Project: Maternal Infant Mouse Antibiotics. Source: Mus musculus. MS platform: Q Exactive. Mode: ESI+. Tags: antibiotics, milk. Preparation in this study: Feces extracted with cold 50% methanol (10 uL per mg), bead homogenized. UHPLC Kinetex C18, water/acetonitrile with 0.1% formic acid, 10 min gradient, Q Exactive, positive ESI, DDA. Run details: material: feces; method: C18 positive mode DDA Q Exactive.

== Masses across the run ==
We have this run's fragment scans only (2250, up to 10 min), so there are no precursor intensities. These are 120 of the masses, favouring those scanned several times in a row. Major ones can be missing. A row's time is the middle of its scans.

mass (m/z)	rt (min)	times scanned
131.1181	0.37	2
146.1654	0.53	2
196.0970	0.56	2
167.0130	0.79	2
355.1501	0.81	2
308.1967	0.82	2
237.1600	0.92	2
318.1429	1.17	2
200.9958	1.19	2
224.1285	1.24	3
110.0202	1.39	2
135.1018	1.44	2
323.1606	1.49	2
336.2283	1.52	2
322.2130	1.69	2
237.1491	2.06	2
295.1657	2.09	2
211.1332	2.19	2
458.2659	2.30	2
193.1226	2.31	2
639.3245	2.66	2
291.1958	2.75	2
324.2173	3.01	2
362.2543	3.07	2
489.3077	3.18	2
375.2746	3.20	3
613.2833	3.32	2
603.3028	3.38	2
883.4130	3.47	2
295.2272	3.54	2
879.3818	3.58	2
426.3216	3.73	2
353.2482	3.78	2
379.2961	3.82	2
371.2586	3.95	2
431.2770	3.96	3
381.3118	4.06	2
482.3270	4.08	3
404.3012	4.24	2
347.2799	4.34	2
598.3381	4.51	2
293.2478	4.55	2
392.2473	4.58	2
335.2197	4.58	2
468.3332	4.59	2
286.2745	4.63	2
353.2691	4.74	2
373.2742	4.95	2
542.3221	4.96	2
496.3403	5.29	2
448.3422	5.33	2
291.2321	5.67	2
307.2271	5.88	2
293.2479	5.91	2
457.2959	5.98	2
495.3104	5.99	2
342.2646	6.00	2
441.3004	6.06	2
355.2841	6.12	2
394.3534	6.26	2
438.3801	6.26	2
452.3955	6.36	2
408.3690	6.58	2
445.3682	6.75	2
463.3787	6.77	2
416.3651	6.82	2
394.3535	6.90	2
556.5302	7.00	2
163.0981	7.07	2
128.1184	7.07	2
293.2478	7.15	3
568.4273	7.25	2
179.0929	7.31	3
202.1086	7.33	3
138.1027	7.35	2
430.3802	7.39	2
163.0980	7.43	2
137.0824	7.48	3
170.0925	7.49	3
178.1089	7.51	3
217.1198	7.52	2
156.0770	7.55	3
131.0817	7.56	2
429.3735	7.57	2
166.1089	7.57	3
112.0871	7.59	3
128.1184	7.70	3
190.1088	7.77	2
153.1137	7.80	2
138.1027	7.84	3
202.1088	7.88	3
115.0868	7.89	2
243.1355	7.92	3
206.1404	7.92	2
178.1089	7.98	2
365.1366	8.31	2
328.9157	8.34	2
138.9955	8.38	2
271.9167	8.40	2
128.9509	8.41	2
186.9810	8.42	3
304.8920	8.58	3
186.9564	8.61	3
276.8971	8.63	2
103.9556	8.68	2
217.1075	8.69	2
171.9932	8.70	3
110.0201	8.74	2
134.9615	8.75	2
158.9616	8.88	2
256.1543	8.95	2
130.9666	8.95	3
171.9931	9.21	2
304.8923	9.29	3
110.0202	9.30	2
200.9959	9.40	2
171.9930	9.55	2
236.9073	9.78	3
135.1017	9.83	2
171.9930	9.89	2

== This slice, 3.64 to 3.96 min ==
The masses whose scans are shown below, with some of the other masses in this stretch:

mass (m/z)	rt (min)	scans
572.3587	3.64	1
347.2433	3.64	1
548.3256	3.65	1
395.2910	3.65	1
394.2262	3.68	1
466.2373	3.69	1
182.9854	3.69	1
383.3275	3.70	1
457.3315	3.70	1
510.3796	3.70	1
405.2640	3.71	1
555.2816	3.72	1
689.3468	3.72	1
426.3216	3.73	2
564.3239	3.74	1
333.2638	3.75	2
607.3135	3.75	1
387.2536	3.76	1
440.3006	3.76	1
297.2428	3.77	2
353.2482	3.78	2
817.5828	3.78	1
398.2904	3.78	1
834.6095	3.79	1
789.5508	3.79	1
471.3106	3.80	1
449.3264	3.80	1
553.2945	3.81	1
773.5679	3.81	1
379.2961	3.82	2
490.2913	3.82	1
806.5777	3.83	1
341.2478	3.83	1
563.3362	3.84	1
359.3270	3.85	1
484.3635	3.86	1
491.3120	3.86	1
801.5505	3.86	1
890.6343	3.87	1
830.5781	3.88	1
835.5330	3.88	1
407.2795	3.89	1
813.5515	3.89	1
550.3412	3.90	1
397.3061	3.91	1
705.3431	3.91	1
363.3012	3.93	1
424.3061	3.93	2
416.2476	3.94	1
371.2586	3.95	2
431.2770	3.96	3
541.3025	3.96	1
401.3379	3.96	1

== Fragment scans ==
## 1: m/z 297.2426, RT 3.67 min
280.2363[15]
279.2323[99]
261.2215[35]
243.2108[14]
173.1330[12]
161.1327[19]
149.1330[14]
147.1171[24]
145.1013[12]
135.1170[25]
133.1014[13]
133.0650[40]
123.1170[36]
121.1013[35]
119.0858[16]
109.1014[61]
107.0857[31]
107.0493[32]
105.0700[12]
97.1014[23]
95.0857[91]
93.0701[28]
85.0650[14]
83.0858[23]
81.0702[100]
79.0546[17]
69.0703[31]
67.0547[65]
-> A weak lead: FA 18:1;O2, C18H34O4, [M+H-H2O]+.
Peaks:
67.0547: C5H7+
69.0703: C5H9+
79.0546: C6H7+
81.0702: C6H9+
83.0858: C6H11+
85.0650: C5H9O+
93.0701: C7H9+
95.0857: C7H11+
97.1014: C7H13+
105.0700: C8H9+
107.0493: C7H7O+
107.0857: C8H11+
109.1014: C8H13+
119.0858: C9H11+
123.1170: C9H15+
133.0650: C9H9O+
133.1014: C10H13+
135.1170: C10H15+
145.1013: C11H13+
147.1171: C11H15+
149.1330: C11H17+
161.1327: C12H17+
243.2108: C18H27+
261.2215: C18H29O+
279.2323: C18H31O2+

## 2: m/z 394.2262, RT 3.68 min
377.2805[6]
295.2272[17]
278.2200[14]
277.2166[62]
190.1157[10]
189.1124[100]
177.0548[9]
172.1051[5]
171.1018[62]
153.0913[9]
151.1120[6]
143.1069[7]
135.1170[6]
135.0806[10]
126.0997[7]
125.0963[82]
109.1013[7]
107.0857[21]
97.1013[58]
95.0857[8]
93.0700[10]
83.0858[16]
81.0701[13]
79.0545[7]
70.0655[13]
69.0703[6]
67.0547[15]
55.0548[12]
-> Likely formula C18H32O6S ([M+NH4]+, ion C18H36NO6S+). This scan alone may not settle the call.
Peaks:
55.0548: C4H7+
67.0547: C5H7+
69.0703: C5H9+
79.0545: C6H7+
81.0701: C6H9+
83.0858: C6H11+
93.0700: C7H9+
95.0857: C7H11+
97.1013: C7H13+
107.0857: C8H11+
109.1013: C8H13+
125.0963: C8H13O+
135.0806: C9H11O+
135.1170: C10H15+
143.1069: C8H15O2+
151.1120: C10H15O+
153.0913: C9H13O2+
171.1018: C9H15O3+
177.0548: C10H9O3+
189.1124: C9H17O4+
295.2272: C18H31O3+

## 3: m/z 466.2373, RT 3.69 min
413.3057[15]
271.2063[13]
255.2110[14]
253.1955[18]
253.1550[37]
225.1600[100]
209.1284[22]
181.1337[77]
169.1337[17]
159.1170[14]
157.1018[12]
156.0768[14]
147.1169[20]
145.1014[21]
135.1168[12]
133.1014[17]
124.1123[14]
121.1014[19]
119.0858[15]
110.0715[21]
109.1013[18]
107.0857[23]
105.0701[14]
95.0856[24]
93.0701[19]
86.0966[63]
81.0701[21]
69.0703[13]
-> Candidate ion formulas, none certain: C23H36N3O5S+ 0.53. The first would be C23H35N3O5S as [M+H]+. Under C23H36N3O5S+: peaks explained: 271.2063 C19H27O+, 255.2110 C19H27+, 253.1955 C19H25+, 253.1550 C13H21N2O3+, 225.1600 C12H21N2O2+, 209.1284 C11H17N2O2+, 181.1337 C10H17N2O+, 169.1337 C9H17N2O+, 159.1170 C12H15+, 157.1018 C12H13+, 156.0768 C6H10N3O2+, 147.1169 C11H15+, 145.1014 C11H13+, 135.1168 C10H15+, 133.1014 C10H13+, 124.1123 C8H14N+, 119.0858 C9H11+, 110.0715 C5H8N3+, 109.1013 C8H13+, 107.0857 C8H11+, 105.0701 C8H9+, 95.0856 C7H11+, 93.0701 C7H9+, 86.0966 C5H12N+, 81.0701 C6H9+, 69.0703 C5H9+.

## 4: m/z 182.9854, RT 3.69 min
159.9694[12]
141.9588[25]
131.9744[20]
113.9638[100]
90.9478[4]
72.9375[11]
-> Reads as inorganic or metal-containing ion.

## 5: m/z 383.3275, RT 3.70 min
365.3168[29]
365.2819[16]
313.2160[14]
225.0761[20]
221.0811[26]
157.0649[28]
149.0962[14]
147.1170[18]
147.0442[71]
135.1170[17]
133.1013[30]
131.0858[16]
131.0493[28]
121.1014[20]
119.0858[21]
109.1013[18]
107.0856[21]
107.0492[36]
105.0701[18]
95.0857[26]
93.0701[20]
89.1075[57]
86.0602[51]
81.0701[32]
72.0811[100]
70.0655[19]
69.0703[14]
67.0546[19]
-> Likely formula C22H42N2O3 ([M+H]+, ion C22H43N2O3+).
Peaks:
67.0546: C5H7+
69.0703: C5H9+
70.0655: C4H8N+
72.0811: C4H10N+
81.0701: C6H9+
86.0602: C4H8NO+
89.1075: C4H13N2+
93.0701: C7H9+
95.0857: C7H11+
105.0701: C8H9+
107.0492: C7H7O+
107.0856: C8H11+
109.1013: C8H13+
119.0858: C9H11+
131.0493: C9H7O+
131.0858: C10H11+
133.1013: C10H13+
135.1170: C10H15+
147.0442: C9H7O2+
147.1170: C11H15+
149.0962: C10H13O+
157.0649: C11H9O+
365.3168: C22H41N2O2+

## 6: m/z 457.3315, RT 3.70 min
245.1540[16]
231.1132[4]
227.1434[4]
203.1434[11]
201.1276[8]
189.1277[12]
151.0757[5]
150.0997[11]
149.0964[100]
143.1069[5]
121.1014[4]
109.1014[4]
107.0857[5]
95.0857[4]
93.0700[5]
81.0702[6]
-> Ion formula probably C29H45O4+.
Peaks:
81.0702: C6H9+
93.0700: C7H9+
95.0857: C7H11+
107.0857: C8H11+
109.1014: C8H13+
143.1069: C8H15O2+
149.0964: C10H13O+
151.0757: C9H11O2+
189.1277: C13H17O+
201.1276: C14H17O+
203.1434: C14H19O+
227.1434: C16H19O+
245.1540: C16H21O2+

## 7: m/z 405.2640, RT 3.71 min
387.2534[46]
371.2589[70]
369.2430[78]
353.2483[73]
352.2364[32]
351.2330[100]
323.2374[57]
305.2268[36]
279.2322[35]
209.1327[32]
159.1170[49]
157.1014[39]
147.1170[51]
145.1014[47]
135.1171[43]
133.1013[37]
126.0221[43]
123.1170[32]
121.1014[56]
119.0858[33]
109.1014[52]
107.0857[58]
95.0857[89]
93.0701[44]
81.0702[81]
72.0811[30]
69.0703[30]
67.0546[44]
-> Likely formula C24H36O5 ([M+H]+, ion C24H37O5+).
Peaks:
67.0546: C5H7+
69.0703: C5H9+
81.0702: C6H9+
93.0701: C7H9+
95.0857: C7H11+
107.0857: C8H11+
109.1014: C8H13+
119.0858: C9H11+
123.1170: C9H15+
133.1013: C10H13+
135.1171: C10H15+
145.1014: C11H13+
147.1170: C11H15+
157.1014: C12H13+
159.1170: C12H15+
209.1327: C16H17+
279.2322: C18H31O2+
305.2268: C23H29+
323.2374: C23H31O+
351.2330: C24H31O2+
369.2430: C24H33O3+
387.2534: C24H35O4+

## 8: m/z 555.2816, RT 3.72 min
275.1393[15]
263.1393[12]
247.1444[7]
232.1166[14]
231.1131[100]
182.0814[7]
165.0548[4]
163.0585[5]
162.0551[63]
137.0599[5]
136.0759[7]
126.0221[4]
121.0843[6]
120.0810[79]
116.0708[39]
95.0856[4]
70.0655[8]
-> Ion formula probably C29H39N4O7+.
Peaks:
70.0655: C4H8N+
95.0856: C7H11+
116.0708: C5H10NO2+
120.0810: C8H10N+
136.0759: C8H10NO+
137.0599: C8H9O2+
162.0551: C9H8NO2+
165.0548: C9H9O3+
182.0814: C9H12NO3+
231.1131: C13H15N2O2+
247.1444: C14H19N2O2+
263.1393: C14H19N2O3+
275.1393: C15H19N2O3+

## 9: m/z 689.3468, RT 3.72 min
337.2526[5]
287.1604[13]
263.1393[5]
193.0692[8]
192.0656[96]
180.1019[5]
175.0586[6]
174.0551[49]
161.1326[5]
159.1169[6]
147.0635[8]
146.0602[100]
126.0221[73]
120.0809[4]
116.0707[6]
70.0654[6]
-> Low-mass fragments fit 161.1326 C12H17+, 159.1169 C12H15+, 116.0707 C5H10NO2+, 70.0654 C4H8N+.

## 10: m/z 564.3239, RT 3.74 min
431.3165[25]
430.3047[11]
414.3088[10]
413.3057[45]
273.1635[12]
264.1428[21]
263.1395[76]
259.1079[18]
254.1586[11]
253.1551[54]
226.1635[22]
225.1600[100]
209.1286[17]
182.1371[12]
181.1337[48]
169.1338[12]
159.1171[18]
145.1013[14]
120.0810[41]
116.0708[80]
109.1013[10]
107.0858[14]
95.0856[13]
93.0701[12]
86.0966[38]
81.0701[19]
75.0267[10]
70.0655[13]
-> Low-mass fragments fit 169.1338 C9H17N2O+, 159.1171 C12H15+, 145.1013 C11H13+, 120.0810 C8H10N+, 116.0708 C5H10NO2+, 109.1013 C8H13+, 107.0858 C8H11+, 95.0856 C7H11+, 93.0701 C7H9+, 86.0966 C5H12N+, 81.0701 C6H9+, 70.0655 C4H8N+. Commonly read as 120.0810 (phenylalanine immonium), 86.0966 (leucine or isoleucine immonium), though other structures fit.

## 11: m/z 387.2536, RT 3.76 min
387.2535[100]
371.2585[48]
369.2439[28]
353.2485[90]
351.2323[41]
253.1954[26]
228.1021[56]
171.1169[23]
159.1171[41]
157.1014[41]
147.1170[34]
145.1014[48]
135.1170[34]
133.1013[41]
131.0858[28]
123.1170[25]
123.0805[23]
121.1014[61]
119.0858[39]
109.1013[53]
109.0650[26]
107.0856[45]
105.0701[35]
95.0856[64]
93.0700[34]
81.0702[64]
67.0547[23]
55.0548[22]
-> Appears at about the same time as scan 7, and the two masses fit one molecule, C24H36O5, as [M+H]+ there and [M+H-H2O]+ here. So this ion is probably C24H35O4+.
Peaks:
55.0548: C4H7+
67.0547: C5H7+
81.0702: C6H9+
93.0700: C7H9+
95.0856: C7H11+
105.0701: C8H9+
107.0856: C8H11+
109.0650: C7H9O+
109.1013: C8H13+
119.0858: C9H11+
123.0805: C8H11O+
123.1170: C9H15+
131.0858: C10H11+
133.1013: C10H13+
135.1170: C10H15+
145.1014: C11H13+
147.1170: C11H15+
157.1014: C12H13+
159.1171: C12H15+
171.1169: C13H15+
253.1954: C19H25+
351.2323: C24H31O2+
369.2439: C24H33O3+
387.2535: C24H35O4+ precursor

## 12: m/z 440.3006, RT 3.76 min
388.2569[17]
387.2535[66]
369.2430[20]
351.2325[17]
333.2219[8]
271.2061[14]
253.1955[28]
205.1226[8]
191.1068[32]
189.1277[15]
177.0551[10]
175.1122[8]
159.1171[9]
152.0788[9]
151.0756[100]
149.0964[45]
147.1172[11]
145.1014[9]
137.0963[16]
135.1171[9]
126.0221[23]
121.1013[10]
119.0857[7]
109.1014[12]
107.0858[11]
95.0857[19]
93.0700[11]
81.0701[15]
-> Likely formula C24H38O6 ([M+NH4]+, ion C24H42NO6+). Likely class: Steroids and steroid derivatives. This scan alone may not settle the call.
Peaks:
81.0701: C6H9+
93.0700: C7H9+
95.0857: C7H11+
107.0858: C8H11+
109.1014: C8H13+
119.0857: C9H11+
135.1171: C10H15+
137.0963: C9H13O+
145.1014: C11H13+
147.1172: C11H15+
149.0964: C10H13O+
151.0756: C9H11O2+
159.1171: C12H15+
175.1122: C12H15O+
177.0551: C10H9O3+
189.1277: C13H17O+
191.1068: C12H15O2+
205.1226: C13H17O2+
351.2325: C24H31O2+
369.2430: C24H33O3+
387.2535: C24H35O4+

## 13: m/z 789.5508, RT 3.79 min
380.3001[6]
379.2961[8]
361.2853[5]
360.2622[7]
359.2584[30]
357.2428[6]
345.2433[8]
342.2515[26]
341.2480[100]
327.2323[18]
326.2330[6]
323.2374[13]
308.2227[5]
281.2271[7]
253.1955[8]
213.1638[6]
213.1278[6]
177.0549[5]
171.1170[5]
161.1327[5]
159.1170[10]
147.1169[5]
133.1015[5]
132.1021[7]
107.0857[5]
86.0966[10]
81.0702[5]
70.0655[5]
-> Low-mass fragments fit 171.1170 C13H15+, 159.1170 C12H15+, 147.1169 C11H15+, 132.1021 C6H14NO2+, 86.0966 C5H12N+, 81.0702 C6H9+, 70.0655 C4H8N+.

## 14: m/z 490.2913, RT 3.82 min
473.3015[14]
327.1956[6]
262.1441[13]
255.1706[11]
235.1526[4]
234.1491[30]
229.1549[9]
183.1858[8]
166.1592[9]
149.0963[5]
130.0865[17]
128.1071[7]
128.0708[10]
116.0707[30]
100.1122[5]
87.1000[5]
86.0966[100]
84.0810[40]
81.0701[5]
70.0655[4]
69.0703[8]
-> Likely formula C26H39N3O6 ([M+H]+, ion C26H40N3O6+).
Peaks:
69.0703: C5H9+
70.0655: C4H8N+
81.0701: C6H9+
84.0810: C5H10N+
86.0966: C5H12N+
100.1122: C6H14N+
116.0707: C5H10NO2+
128.0708: C6H10NO2+
128.1071: C7H14NO+
130.0865: C6H12NO2+
149.0963: C10H13O+
166.1592: C11H20N+
183.1858: C11H23N2+
229.1549: C11H21N2O3+
234.1491: C14H20NO2+
255.1706: C13H23N2O3+
262.1441: C15H20NO3+
327.1956: C21H27O3+

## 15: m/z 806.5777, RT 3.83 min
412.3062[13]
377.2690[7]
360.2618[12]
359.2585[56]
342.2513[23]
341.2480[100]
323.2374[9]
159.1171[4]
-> [2M+NH4]+ of C23H38O5; probably Norcholic acid, CC(CC(=O)O)C1CCC2C3C(O)CC4CC(O)CCC4(C)C3CC(O)C12C or a near isomer. Another ion of the same compound would help confirm this.
Peaks:
159.1171: C12H15+
323.2374: C23H31O+
341.2480: C23H33O2+
359.2585: C23H35O3+
377.2690: C23H37O4+
412.3062: C23H42NO5+

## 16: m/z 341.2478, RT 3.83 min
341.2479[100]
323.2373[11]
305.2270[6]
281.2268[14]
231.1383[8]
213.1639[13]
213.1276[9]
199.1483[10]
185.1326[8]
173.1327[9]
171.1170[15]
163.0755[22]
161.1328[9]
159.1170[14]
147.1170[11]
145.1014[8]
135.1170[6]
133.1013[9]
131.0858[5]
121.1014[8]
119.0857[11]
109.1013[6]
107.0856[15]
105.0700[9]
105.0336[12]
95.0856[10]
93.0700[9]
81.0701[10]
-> Composition C23H33O2+; not identified further.
Peaks:
81.0701: C6H9+
93.0700: C7H9+
95.0856: C7H11+
105.0336: C7H5O+
105.0700: C8H9+
107.0856: C8H11+
109.1013: C8H13+
119.0857: C9H11+
131.0858: C10H11+
133.1013: C10H13+
135.1170: C10H15+
145.1014: C11H13+
147.1170: C11H15+
159.1170: C12H15+
161.1328: C12H17+
163.0755: C10H11O2+
171.1170: C13H15+
173.1327: C13H17+
185.1326: C14H17+
199.1483: C15H19+
213.1276: C15H17O+
213.1639: C16H21+
231.1383: C15H19O2+
281.2268: C21H29+
305.2270: C23H29+
323.2373: C23H31O+
341.2479: C23H33O2+ precursor

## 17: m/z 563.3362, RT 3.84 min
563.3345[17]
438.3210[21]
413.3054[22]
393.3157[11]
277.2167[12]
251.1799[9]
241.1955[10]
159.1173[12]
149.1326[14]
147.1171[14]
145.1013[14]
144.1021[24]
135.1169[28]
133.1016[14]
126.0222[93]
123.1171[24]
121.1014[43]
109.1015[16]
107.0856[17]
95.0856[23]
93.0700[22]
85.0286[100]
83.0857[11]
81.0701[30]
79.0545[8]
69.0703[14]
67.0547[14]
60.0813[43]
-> Likely formula C27H50N2O8S ([M+H]+, ion C27H51N2O8S+).
Structure candidates for C27H50N2O8S [M+H]+, most likely first:
C[N+](C)(C)CC(CC(=O)[O-])OC(=O)CCCCCCCC=CCCCCCCCC(=O)NCCS(=O)(=O)O (in silico) 19%
none of these 81%
Peaks:
60.0813: C3H10N+
67.0547: C5H7+
69.0703: C5H9+
79.0545: C6H7+
81.0701: C6H9+
83.0857: C6H11+
85.0286: C4H5O2+
93.0700: C7H9+
95.0856: C7H11+
107.0856: C8H11+
109.1015: C8H13+
123.1171: C9H15+
126.0222: C2H8NO3S+
133.1016: C10H13+
135.1169: C10H15+
144.1021: C7H14NO2+
145.1013: C11H13+
147.1171: C11H15+
149.1326: C11H17+
159.1173: C12H15+
241.1955: C18H25+
277.2167: C18H29O2+
393.3157: C20H45N2O3S+
438.3210: C25H44NO5+
563.3345: C27H51N2O8S+ precursor

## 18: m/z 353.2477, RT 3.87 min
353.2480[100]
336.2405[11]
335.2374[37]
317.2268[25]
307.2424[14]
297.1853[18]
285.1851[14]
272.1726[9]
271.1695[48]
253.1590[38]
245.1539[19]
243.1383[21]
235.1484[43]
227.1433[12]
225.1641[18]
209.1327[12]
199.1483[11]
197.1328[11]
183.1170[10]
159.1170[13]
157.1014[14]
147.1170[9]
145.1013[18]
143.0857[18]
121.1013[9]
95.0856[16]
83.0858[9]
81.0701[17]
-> Composition C24H33O2+; not identified further.
Peaks:
81.0701: C6H9+
83.0858: C6H11+
95.0856: C7H11+
143.0857: C11H11+
145.1013: C11H13+
147.1170: C11H15+
157.1014: C12H13+
159.1170: C12H15+
183.1170: C14H15+
197.1328: C15H17+
199.1483: C15H19+
209.1327: C16H17+
225.1641: C17H21+
227.1433: C16H19O+
235.1484: C18H19+
243.1383: C16H19O2+
245.1539: C16H21O2+
253.1590: C18H21O+
271.1695: C18H23O2+
285.1851: C19H25O2+
297.1853: C20H25O2+
307.2424: C23H31+
317.2268: C24H29+
335.2374: C24H31O+
353.2480: C24H33O2+ precursor

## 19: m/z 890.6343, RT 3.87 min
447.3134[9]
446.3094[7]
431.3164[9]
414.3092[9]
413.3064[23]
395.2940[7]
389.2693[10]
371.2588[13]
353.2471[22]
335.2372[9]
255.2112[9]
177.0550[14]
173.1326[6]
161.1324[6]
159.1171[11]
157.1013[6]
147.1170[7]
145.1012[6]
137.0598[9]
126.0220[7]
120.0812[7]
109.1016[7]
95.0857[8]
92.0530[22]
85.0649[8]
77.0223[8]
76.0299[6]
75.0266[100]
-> Low-mass fragments fit 173.1326 C13H17+, 161.1324 C12H17+, 159.1171 C12H15+, 157.1013 C12H13+, 147.1170 C11H15+, 145.1012 C11H13+, 137.0598 C8H9O2+, 120.0812 C8H10N+, 109.1016 C8H13+, 95.0857 C7H11+, 85.0649 C5H9O+.

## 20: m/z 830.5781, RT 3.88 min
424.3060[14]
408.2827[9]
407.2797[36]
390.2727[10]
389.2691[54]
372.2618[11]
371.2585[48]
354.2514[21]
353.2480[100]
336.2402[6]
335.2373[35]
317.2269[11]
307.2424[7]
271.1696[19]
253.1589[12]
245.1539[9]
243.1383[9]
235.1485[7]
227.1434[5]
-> [2M+NH4]+ of C24H38O5; probably 3-Dehydrocholic acid, CC(CCC(=O)O)C1CCC2C3C(O)CC4CC(=O)CCC4(C)C3CC(O)C12C or a near isomer. Another ion of the same compound would help confirm this.
Peaks:
227.1434: C16H19O+
235.1485: C18H19+
243.1383: C16H19O2+
245.1539: C16H21O2+
253.1589: C18H21O+
271.1696: C18H23O2+
307.2424: C23H31+
317.2269: C24H29+
335.2373: C24H31O+
353.2480: C24H33O2+
371.2585: C24H35O3+
389.2691: C24H37O4+
407.2797: C24H39O5+
424.3060: C24H42NO5+

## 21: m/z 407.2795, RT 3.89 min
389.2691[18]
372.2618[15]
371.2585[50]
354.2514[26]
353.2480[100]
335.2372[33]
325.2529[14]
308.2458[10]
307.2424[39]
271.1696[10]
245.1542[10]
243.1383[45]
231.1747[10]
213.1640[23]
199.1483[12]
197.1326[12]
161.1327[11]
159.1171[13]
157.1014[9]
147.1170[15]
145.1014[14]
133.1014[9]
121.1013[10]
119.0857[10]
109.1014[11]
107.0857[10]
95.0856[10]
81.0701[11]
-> Elutes with scan 20, and together they fit one molecule, C24H38O5, as [2M+NH4]+ there and [M+H]+ here. From this scan alone: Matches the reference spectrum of 3-alpha-7-beta-12-keto. Formula C24H38O5, ion [M+H]+, structure CC(CCC(=O)O)C1CCC2C3C(O)CC4CC(O)CCC4(C)C3CC(=O)C12C.
Peaks:
81.0701: C6H9+
95.0856: C7H11+
107.0857: C8H11+
109.1014: C8H13+
119.0857: C9H11+
133.1014: C10H13+
145.1014: C11H13+
147.1170: C11H15+
157.1014: C12H13+
159.1171: C12H15+
161.1327: C12H17+
197.1326: C15H17+
199.1483: C15H19+
213.1640: C16H21+
231.1747: C16H23O+
245.1542: C16H21O2+
307.2424: C23H31+
325.2529: C23H33O+
335.2372: C24H31O+
353.2480: C24H33O2+
371.2585: C24H35O3+
389.2691: C24H37O4+

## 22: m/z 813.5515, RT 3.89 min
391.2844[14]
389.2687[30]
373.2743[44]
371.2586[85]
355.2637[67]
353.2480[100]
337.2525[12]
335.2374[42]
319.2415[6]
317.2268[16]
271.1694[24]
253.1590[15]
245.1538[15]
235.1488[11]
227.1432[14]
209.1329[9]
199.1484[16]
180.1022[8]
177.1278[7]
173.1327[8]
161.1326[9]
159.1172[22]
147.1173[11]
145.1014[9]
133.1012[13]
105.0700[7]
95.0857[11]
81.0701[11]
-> Elutes with scan 20, and the two masses fit one molecule, C24H38O5, as [2M+NH4]+ there and [2M+H]+ here. That would make the ion C48H77O10+.
Peaks:
81.0701: C6H9+
95.0857: C7H11+
105.0700: C8H9+
133.1012: C10H13+
145.1014: C11H13+
147.1173: C11H15+
159.1172: C12H15+
161.1326: C12H17+
173.1327: C13H17+
177.1278: C12H17O+
199.1484: C15H19+
209.1329: C16H17+
227.1432: C16H19O+
235.1488: C18H19+
245.1538: C16H21O2+
253.1590: C18H21O+
271.1694: C18H23O2+
317.2268: C24H29+
319.2415: C24H31+
335.2374: C24H31O+
337.2525: C24H33O+
353.2480: C24H33O2+
355.2637: C24H35O2+
371.2586: C24H35O3+
373.2743: C24H37O3+
389.2687: C24H37O4+
391.2844: C24H39O4+

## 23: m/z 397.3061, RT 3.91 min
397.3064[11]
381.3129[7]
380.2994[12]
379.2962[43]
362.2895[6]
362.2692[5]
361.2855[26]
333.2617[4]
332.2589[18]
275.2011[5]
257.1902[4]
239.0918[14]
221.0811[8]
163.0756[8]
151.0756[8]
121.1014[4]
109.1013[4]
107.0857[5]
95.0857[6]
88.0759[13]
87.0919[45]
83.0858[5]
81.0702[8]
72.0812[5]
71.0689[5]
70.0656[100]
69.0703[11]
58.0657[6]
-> Ion formula probably C22H41N2O4+.
Peaks:
58.0657: C3H8N+
69.0703: C5H9+
70.0656: C4H8N+
72.0812: C4H10N+
81.0702: C6H9+
83.0858: C6H11+
87.0919: C4H11N2+
88.0759: C4H10NO+
95.0857: C7H11+
107.0857: C8H11+
109.1013: C8H13+
151.0756: C9H11O2+
163.0756: C10H11O2+
332.2589: C21H34NO2+
361.2855: C22H37N2O2+
362.2692: C22H36NO3+
379.2962: C22H39N2O3+
397.3064: C22H41N2O4+ precursor

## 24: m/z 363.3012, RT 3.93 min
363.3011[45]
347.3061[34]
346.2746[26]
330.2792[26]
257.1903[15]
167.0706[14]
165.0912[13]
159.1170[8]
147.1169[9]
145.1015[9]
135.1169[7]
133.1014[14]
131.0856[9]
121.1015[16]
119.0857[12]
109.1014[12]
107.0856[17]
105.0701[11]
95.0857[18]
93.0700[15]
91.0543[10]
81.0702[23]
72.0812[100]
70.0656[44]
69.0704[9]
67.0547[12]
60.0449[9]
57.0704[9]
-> Ion formula probably C22H39N2O2+. Another ion of the same compound would help confirm this.
Peaks:
57.0704: C4H9+
60.0449: C2H6NO+
67.0547: C5H7+
69.0704: C5H9+
70.0656: C4H8N+
72.0812: C4H10N+
81.0702: C6H9+
91.0543: C7H7+
93.0700: C7H9+
95.0857: C7H11+
105.0701: C8H9+
107.0856: C8H11+
109.1014: C8H13+
119.0857: C9H11+
131.0856: C10H11+
133.1014: C10H13+
135.1169: C10H15+
145.1015: C11H13+
147.1169: C11H15+
159.1170: C12H15+
165.0912: C10H13O2+
346.2746: C22H36NO2+
363.3011: C22H39N2O2+ precursor

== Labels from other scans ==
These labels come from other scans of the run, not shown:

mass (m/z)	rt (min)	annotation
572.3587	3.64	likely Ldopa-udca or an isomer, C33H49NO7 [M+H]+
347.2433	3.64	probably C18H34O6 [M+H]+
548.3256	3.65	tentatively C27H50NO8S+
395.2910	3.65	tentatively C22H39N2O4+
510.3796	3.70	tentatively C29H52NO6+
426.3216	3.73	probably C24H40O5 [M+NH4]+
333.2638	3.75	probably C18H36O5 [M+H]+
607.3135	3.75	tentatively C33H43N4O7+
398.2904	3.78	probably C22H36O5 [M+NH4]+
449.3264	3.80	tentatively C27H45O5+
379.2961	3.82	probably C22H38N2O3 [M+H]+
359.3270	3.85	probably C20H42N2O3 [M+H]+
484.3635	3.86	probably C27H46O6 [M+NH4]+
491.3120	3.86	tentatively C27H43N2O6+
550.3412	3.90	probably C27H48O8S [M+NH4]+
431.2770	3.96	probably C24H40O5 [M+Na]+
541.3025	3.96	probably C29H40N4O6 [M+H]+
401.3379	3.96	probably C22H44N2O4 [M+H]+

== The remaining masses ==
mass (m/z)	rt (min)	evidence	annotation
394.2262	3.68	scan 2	probably C18H32O6S [M+NH4]+
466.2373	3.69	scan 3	unassigned
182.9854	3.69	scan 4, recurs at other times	probably an inorganic or metal-containing ion (perhaps background, or a peak's tail)
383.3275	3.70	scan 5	probably C22H42N2O3 [M+H]+
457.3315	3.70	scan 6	tentatively C29H45O4+
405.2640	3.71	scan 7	probably C24H36O5 [M+H]+
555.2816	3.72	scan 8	tentatively C29H39N4O7+
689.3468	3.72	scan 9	unassigned
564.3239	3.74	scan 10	unassigned
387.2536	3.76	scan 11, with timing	probably [M+H-H2O]+ of the molecule that gives 405.2640 (C24H36O5)
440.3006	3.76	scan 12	probably C24H38O6 [M+NH4]+
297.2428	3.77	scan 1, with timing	tentatively FA 18:1;O2, C18H34O4 [M+H-H2O]+, though it may just be [M+H-2H2O]+ of the molecule that gives 333.2638 (C18H36O5)
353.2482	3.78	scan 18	C24H33O2+
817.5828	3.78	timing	probably [2M+H]+ of the molecule that gives 426.3216 (C24H40O5)
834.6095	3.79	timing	probably [2M+NH4]+ of the molecule that gives 426.3216 (C24H40O5)
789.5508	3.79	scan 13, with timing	probably [2M+H]+ of the molecule that gives 806.5777 (likely Norcholic acid or an isomer)
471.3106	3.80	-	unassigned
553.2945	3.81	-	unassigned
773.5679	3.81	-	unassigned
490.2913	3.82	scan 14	probably C26H39N3O6 [M+H]+
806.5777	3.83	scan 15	likely Norcholic acid or an isomer, C23H38O5 [2M+NH4]+
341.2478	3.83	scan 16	C23H33O2+
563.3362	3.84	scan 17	probably C27H50N2O8S [M+H]+
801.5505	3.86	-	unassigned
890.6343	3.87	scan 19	unassigned
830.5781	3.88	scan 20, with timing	likely 3-Dehydrocholic acid or an isomer, C24H38O5 [2M+NH4]+, though it may just be [2M+NH4]+ of the molecule that gives 407.2795 (putatively 3-alpha-7-beta-12-keto)
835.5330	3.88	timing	probably [2M+Na]+ of the molecule that gives 407.2795 (putatively 3-alpha-7-beta-12-keto)
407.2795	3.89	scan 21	putatively 3-alpha-7-beta-12-keto, C24H38O5 [M+H]+
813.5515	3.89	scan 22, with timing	probably [2M+H]+ of the molecule that gives 407.2795 (putatively 3-alpha-7-beta-12-keto)
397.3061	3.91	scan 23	tentatively C22H41N2O4+
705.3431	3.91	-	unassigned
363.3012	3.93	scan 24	tentatively C22H39N2O2+
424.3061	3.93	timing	probably [M+NH4]+ of the molecule that gives 407.2795 (putatively 3-alpha-7-beta-12-keto)
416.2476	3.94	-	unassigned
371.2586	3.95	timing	probably [M+H-2H2O]+ of the molecule that gives 407.2795 (putatively 3-alpha-7-beta-12-keto)

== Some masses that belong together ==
- At 3.71 min, 2 masses probably come from one molecule, C24H36O5: 405.2640 [M+H]+ and 387.2536 [M+H-H2O]+.
- At 3.73 min, 3 masses probably come from one molecule, C24H40O5: 426.3216 [M+NH4]+, 817.5828 [2M+H]+ and 834.6095 [2M+NH4]+.
- At 3.83 min, 2 masses probably come from one molecule, likely Norcholic acid or an isomer (C23H38O5): 806.5777 [2M+NH4]+ and 789.5508 [2M+H]+.
- At 3.89 min, 5 masses probably come from one molecule, putatively 3-alpha-7-beta-12-keto (C24H38O5): 407.2795 [M+H]+, 424.3061 [M+NH4]+, 371.2586 [M+H-2H2O]+, 813.5515 [2M+H]+ and 835.5330 [2M+Na]+.